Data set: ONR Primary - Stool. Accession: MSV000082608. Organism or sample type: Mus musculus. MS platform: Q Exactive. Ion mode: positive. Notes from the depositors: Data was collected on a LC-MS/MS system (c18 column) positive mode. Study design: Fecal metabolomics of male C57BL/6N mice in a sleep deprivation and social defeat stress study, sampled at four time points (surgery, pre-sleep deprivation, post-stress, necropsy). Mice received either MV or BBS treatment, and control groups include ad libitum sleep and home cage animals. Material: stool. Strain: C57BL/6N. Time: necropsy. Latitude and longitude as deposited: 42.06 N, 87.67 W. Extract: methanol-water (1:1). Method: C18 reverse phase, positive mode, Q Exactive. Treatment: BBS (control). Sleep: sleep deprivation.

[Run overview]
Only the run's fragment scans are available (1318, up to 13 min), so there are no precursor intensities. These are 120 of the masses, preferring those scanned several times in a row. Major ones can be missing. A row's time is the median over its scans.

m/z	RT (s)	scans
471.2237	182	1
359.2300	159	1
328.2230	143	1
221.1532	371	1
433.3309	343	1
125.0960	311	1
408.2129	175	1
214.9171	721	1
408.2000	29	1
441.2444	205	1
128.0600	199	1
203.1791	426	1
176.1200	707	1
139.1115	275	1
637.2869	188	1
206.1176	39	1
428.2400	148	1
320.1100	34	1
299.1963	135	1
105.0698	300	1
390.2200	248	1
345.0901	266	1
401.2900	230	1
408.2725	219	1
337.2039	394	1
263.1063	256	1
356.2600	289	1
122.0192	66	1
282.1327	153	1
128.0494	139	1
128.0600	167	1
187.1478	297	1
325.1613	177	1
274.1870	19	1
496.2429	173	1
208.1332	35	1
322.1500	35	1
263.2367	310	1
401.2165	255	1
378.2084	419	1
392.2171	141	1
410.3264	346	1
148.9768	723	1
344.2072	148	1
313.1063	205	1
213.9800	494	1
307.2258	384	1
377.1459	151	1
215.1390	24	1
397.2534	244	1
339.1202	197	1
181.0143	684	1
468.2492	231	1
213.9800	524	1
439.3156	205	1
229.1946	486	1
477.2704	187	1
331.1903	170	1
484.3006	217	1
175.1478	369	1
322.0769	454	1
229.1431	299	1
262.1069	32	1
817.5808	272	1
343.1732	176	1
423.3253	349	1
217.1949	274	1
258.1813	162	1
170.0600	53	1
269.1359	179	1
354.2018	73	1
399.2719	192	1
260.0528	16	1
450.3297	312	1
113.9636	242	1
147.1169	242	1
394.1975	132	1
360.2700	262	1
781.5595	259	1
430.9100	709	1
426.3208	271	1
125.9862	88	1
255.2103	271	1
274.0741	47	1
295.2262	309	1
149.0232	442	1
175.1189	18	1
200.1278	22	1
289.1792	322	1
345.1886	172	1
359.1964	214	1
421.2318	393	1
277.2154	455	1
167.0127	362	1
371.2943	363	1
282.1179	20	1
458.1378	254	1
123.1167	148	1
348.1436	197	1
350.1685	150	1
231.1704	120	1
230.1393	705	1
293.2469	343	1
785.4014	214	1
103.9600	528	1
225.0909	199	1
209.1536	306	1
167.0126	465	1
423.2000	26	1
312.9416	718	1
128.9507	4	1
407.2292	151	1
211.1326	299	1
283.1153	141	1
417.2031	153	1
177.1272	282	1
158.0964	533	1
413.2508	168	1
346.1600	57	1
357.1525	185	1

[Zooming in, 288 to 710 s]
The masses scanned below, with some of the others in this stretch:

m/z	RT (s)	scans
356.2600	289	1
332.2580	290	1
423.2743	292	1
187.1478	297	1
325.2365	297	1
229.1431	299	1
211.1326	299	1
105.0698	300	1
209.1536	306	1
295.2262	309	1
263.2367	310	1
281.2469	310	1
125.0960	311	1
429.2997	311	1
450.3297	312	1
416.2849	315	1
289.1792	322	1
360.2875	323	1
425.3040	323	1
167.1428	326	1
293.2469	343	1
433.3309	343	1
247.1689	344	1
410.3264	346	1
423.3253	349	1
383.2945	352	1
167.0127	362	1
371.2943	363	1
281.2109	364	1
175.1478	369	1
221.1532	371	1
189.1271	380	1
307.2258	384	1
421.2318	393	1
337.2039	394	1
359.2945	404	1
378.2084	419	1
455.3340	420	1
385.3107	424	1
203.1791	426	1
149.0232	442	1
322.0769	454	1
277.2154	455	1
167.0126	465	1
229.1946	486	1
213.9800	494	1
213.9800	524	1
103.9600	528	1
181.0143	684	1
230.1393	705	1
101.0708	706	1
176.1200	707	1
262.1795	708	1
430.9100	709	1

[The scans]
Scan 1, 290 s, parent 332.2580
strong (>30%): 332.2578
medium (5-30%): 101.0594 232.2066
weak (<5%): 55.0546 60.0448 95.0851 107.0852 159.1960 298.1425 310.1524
The ion is C21H34NO2+.
Candidates for C21H33NO2 [M+H]+, with the chance of each:
  CC=C(C)C(=O)OC1CC2CC(C)CC34C2CCCN3CCCC14 (in silico): 0.11
  none of these: 0.89
Peak assignments:
  55.0546 C4H7+
  60.0448 C2H6NO+
  95.0851 C7H11+
  101.0594 C5H9O2+
  107.0852 C8H11+
  232.2066 C16H26N+
  332.2578 precursor

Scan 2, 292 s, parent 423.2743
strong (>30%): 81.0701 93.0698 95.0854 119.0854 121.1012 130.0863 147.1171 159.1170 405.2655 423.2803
Formula only (level 4): C25H34N4O2, [M+H]+.
Peak assignments:
  81.0701 C6H9+
  93.0698 C7H9+
  95.0854 C7H11+
  119.0854 C9H11+
  121.1012 C9H13+
  130.0863 C6H12NO2+
  147.1171 C11H15+
  159.1170 C12H15+
  405.2655 C25H33N4O+

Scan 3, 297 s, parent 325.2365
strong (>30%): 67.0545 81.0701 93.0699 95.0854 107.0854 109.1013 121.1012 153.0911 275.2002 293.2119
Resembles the [M+H-H2O]+ spectrum of FA 18:2;O3 (m/z 311.2217); the precursor differs by +CH2. 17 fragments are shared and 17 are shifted. That gives C19H33O4+. Most simply one more CH2 (methylated form or homolog), position undetermined. The formula is firmer than the structure.
Peak assignments:
  67.0545 C5H7+
  81.0701 C6H9+
  93.0699 C7H9+
  95.0854 C7H11+
  107.0854 C8H11+
  109.1013 C8H13+
  121.1012 C9H13+
  275.2002 C18H27O2+
  293.2119 C18H29O3+

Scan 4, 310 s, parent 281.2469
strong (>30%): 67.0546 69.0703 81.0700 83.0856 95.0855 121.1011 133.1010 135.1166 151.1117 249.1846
The ion is C18H33O2+. Class: Fatty Acyls.
Peak assignments:
  67.0546 C5H7+
  69.0703 C5H9+
  81.0700 C6H9+
  83.0856 C6H11+
  95.0855 C7H11+
  121.1011 C9H13+
  133.1010 C10H13+
  135.1166 C10H15+
  151.1117 C10H15O+

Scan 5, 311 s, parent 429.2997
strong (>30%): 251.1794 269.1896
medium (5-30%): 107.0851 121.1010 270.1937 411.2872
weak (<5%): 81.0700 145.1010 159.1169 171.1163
The ion is C27H41O4+. Class: Steroids and steroid derivatives.
Peak assignments:
  81.0700 C6H9+
  107.0851 C8H11+
  121.1010 C9H13+
  145.1010 C11H13+
  159.1169 C12H15+
  171.1163 C13H15+
  251.1794 C19H23+
  269.1896 C19H25O+

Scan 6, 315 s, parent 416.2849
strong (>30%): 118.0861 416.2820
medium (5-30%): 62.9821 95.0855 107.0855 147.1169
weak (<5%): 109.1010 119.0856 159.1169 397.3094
Tentative composition C24H40NaO4+. The selected precursor is its M+1 isotope peak.

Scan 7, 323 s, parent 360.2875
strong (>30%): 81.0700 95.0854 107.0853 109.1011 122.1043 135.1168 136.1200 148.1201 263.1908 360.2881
Tentative composition C21H39NNaO2+. This ion alone may not settle the call.

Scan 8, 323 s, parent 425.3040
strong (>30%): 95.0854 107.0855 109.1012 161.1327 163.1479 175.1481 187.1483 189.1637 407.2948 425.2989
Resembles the [M+H]+ spectrum of a known compound (CC(=CCCC(C)C1CCC2(C)C3=CCC4C(C)(C)C(=O)CCC4(C)C3CCC12C)C(=O)O, m/z 455.3520); the precursor differs by -C2H6. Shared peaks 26, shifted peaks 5. Likely C28H40O3, observed as [M+H]+. Treat the relationship as a lead only.
Peak assignments:
  95.0854 C7H11+
  107.0855 C8H11+
  109.1012 C8H13+
  161.1327 C12H17+
  163.1479 C12H19+
  175.1481 C13H19+
  187.1483 C14H19+
  189.1637 C14H21+
  407.2948 C28H39O2+

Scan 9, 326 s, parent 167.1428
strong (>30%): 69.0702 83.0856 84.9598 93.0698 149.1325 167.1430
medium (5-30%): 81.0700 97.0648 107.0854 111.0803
The ion is C11H19O+.
Peak assignments:
  69.0702 C5H9+
  81.0700 C6H9+
  83.0856 C6H11+
  93.0698 C7H9+
  97.0648 C6H9O+
  107.0854 C8H11+
  111.0803 C7H11O+
  149.1325 C11H17+
  167.1430 precursor

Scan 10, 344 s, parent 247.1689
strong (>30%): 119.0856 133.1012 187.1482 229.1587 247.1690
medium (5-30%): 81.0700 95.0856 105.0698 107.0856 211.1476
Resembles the [M+H-H2O]+ spectrum of 7-methylidene-10-oxo-4-propan-2-ylundec-5-enoic acid (C=C(C=CC(CCC(=O)O)C(C)C)CCC(C)=O, m/z 235.1693); the precursor differs by +C. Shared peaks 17, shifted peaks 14. Ion formula C16H23O2+. Treat the relationship as a lead only.
Peak assignments:
  81.0700 C6H9+
  95.0856 C7H11+
  105.0698 C8H9+
  107.0856 C8H11+
  119.0856 C9H11+
  133.1012 C10H13+
  187.1482 C14H19+
  211.1476 C16H19+
  229.1587 C16H21O+
  247.1690 precursor

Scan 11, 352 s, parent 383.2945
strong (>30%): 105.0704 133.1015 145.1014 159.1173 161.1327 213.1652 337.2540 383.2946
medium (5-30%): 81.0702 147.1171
Ion C26H39O2+, likely [M+H-2H2O]+ of C26H42O4; structure open. Class: Steroids and steroid derivatives.
Candidates for C26H42O4 [M+H-2H2O]+, with the chance of each:
  CCOC(=O)CCC(C)C1CCC2C3C(O)CC4=CC(O)CCC4(C)C3CCC12C (in silico): 0.15
  none of these: 0.85
Peak assignments:
  81.0702 C6H9+
  105.0704 C8H9+
  133.1015 C10H13+
  145.1014 C11H13+
  147.1171 C11H15+
  159.1173 C12H15+
  161.1327 C12H17+
  383.2946 precursor

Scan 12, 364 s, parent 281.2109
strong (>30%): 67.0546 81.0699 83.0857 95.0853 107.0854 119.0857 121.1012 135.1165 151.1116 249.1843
The ion is C17H29O3+.
Peak assignments:
  67.0546 C5H7+
  81.0699 C6H9+
  83.0857 C6H11+
  95.0853 C7H11+
  107.0854 C8H11+
  119.0857 C9H11+
  121.1012 C9H13+
  135.1165 C10H15+
  151.1116 C10H15O+
  249.1843 C16H25O2+

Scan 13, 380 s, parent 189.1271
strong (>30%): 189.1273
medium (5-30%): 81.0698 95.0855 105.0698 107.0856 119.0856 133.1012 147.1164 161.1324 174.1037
The ion is C13H17O+.
Peak assignments:
  81.0698 C6H9+
  95.0855 C7H11+
  105.0698 C8H9+
  107.0856 C8H11+
  119.0856 C9H11+
  133.1012 C10H13+
  147.1164 C11H15+
  161.1324 C12H17+
  174.1037 C12H14O+•
  189.1273 precursor

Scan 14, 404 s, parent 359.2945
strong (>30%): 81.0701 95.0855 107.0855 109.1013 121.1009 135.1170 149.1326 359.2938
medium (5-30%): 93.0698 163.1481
The ion is C24H39O2+. Class: Steroids and steroid derivatives.
Peak assignments:
  81.0701 C6H9+
  93.0698 C7H9+
  95.0855 C7H11+
  107.0855 C8H11+
  109.1013 C8H13+
  121.1009 C9H13+
  135.1170 C10H15+
  149.1326 C11H17+
  163.1481 C12H19+
  359.2938 precursor

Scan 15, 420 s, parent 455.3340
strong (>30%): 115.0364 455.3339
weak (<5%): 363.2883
The ion is C24H48NaO6+. Class: Fatty Acyls.
Candidates for C24H48O6 [M+Na]+, with the chance of each:
  3-(2,3-Dihydroxypropoxy)-2-hydroxypropyl stearate, CCCCCCCCCCCCCCCCCC(=O)OCC(O)COCC(O)CO: 0.06
  none of these: 0.94
Peak assignments:
  115.0364 C3H8NaO3+
  455.3339 precursor

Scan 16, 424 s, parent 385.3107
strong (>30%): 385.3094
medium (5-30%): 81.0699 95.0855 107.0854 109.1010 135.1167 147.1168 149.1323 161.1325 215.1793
The ion is C26H41O2+. Class: Steroids and steroid derivatives.
Peak assignments:
  81.0699 C6H9+
  95.0855 C7H11+
  107.0854 C8H11+
  109.1010 C8H13+
  135.1167 C10H15+
  147.1168 C11H15+
  149.1323 C11H17+
  161.1325 C12H17+
  215.1793 C16H23+
  385.3094 precursor

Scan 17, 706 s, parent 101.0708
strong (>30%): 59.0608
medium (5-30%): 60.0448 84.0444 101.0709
Ion C4H9N2O+, likely [M+H]+ of C4H8N2O; structure open. Class: Carboxylic acids and derivatives.
Candidates for C4H8N2O [M+H]+, with the chance of each:
  N-(1-aminoethylidene)acetamide, CC(=O)N=C(C)N: 0.20
  N-(methyliminomethyl)acetamide, CN=CNC(C)=O: 0.05
  none of these: 0.75
Peak assignments:
  59.0608 C2H7N2+
  60.0448 C2H6NO+
  84.0444 C4H6NO+
  101.0709 precursor

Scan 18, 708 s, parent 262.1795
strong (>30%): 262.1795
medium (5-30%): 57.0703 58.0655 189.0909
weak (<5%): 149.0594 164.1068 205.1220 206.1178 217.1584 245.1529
The ion is C16H24NO2+.
Peak assignments:
  57.0703 C4H9+
  58.0655 C3H8N+
  149.0594 C9H9O2+
  164.1068 C10H14NO+
  189.0909 C12H13O2+
  205.1220 C13H17O2+
  206.1178 C12H16NO2+
  217.1584 C15H21O+
  245.1529 C16H21O2+
  262.1795 precursor

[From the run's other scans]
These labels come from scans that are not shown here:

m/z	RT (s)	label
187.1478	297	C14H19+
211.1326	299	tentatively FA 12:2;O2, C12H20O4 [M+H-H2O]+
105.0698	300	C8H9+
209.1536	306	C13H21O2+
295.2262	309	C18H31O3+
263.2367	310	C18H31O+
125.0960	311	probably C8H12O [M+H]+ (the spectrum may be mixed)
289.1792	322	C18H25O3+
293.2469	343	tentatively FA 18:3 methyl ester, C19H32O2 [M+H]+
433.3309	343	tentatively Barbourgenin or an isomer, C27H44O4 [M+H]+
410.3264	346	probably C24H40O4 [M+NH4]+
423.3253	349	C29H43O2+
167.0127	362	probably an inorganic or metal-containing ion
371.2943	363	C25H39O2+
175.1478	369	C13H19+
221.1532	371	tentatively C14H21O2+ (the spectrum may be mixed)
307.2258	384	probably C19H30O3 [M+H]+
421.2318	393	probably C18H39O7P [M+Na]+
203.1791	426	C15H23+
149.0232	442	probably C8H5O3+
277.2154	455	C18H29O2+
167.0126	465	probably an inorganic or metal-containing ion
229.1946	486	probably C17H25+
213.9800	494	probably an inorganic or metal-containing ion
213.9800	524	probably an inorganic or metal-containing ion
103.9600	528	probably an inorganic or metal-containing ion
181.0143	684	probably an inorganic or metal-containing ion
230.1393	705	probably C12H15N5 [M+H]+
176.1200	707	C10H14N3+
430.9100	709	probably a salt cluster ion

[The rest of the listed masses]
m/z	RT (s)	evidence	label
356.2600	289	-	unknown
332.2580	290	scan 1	C21H34NO2+
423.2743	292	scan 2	probably C25H34N4O2 [M+H]+
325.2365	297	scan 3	C19H33O4+
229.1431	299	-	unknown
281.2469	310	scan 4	C18H33O2+
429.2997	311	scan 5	C27H41O4+
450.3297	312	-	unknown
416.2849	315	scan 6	perhaps an isotope peak of C24H40NaO4+
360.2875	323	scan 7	tentatively C21H39NNaO2+
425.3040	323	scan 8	probably C28H40O3 [M+H]+
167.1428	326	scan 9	C11H19O+
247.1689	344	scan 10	C16H23O2+
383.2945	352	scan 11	probably C26H42O4 [M+H-2H2O]+
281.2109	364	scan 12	C17H29O3+
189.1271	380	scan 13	C13H17O+
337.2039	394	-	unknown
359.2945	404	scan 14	C24H39O2+
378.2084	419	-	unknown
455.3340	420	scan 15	C24H48NaO6+
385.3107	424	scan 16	C26H41O2+
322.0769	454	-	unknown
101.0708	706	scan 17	probably C4H8N2O [M+H]+
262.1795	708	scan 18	C16H24NO2+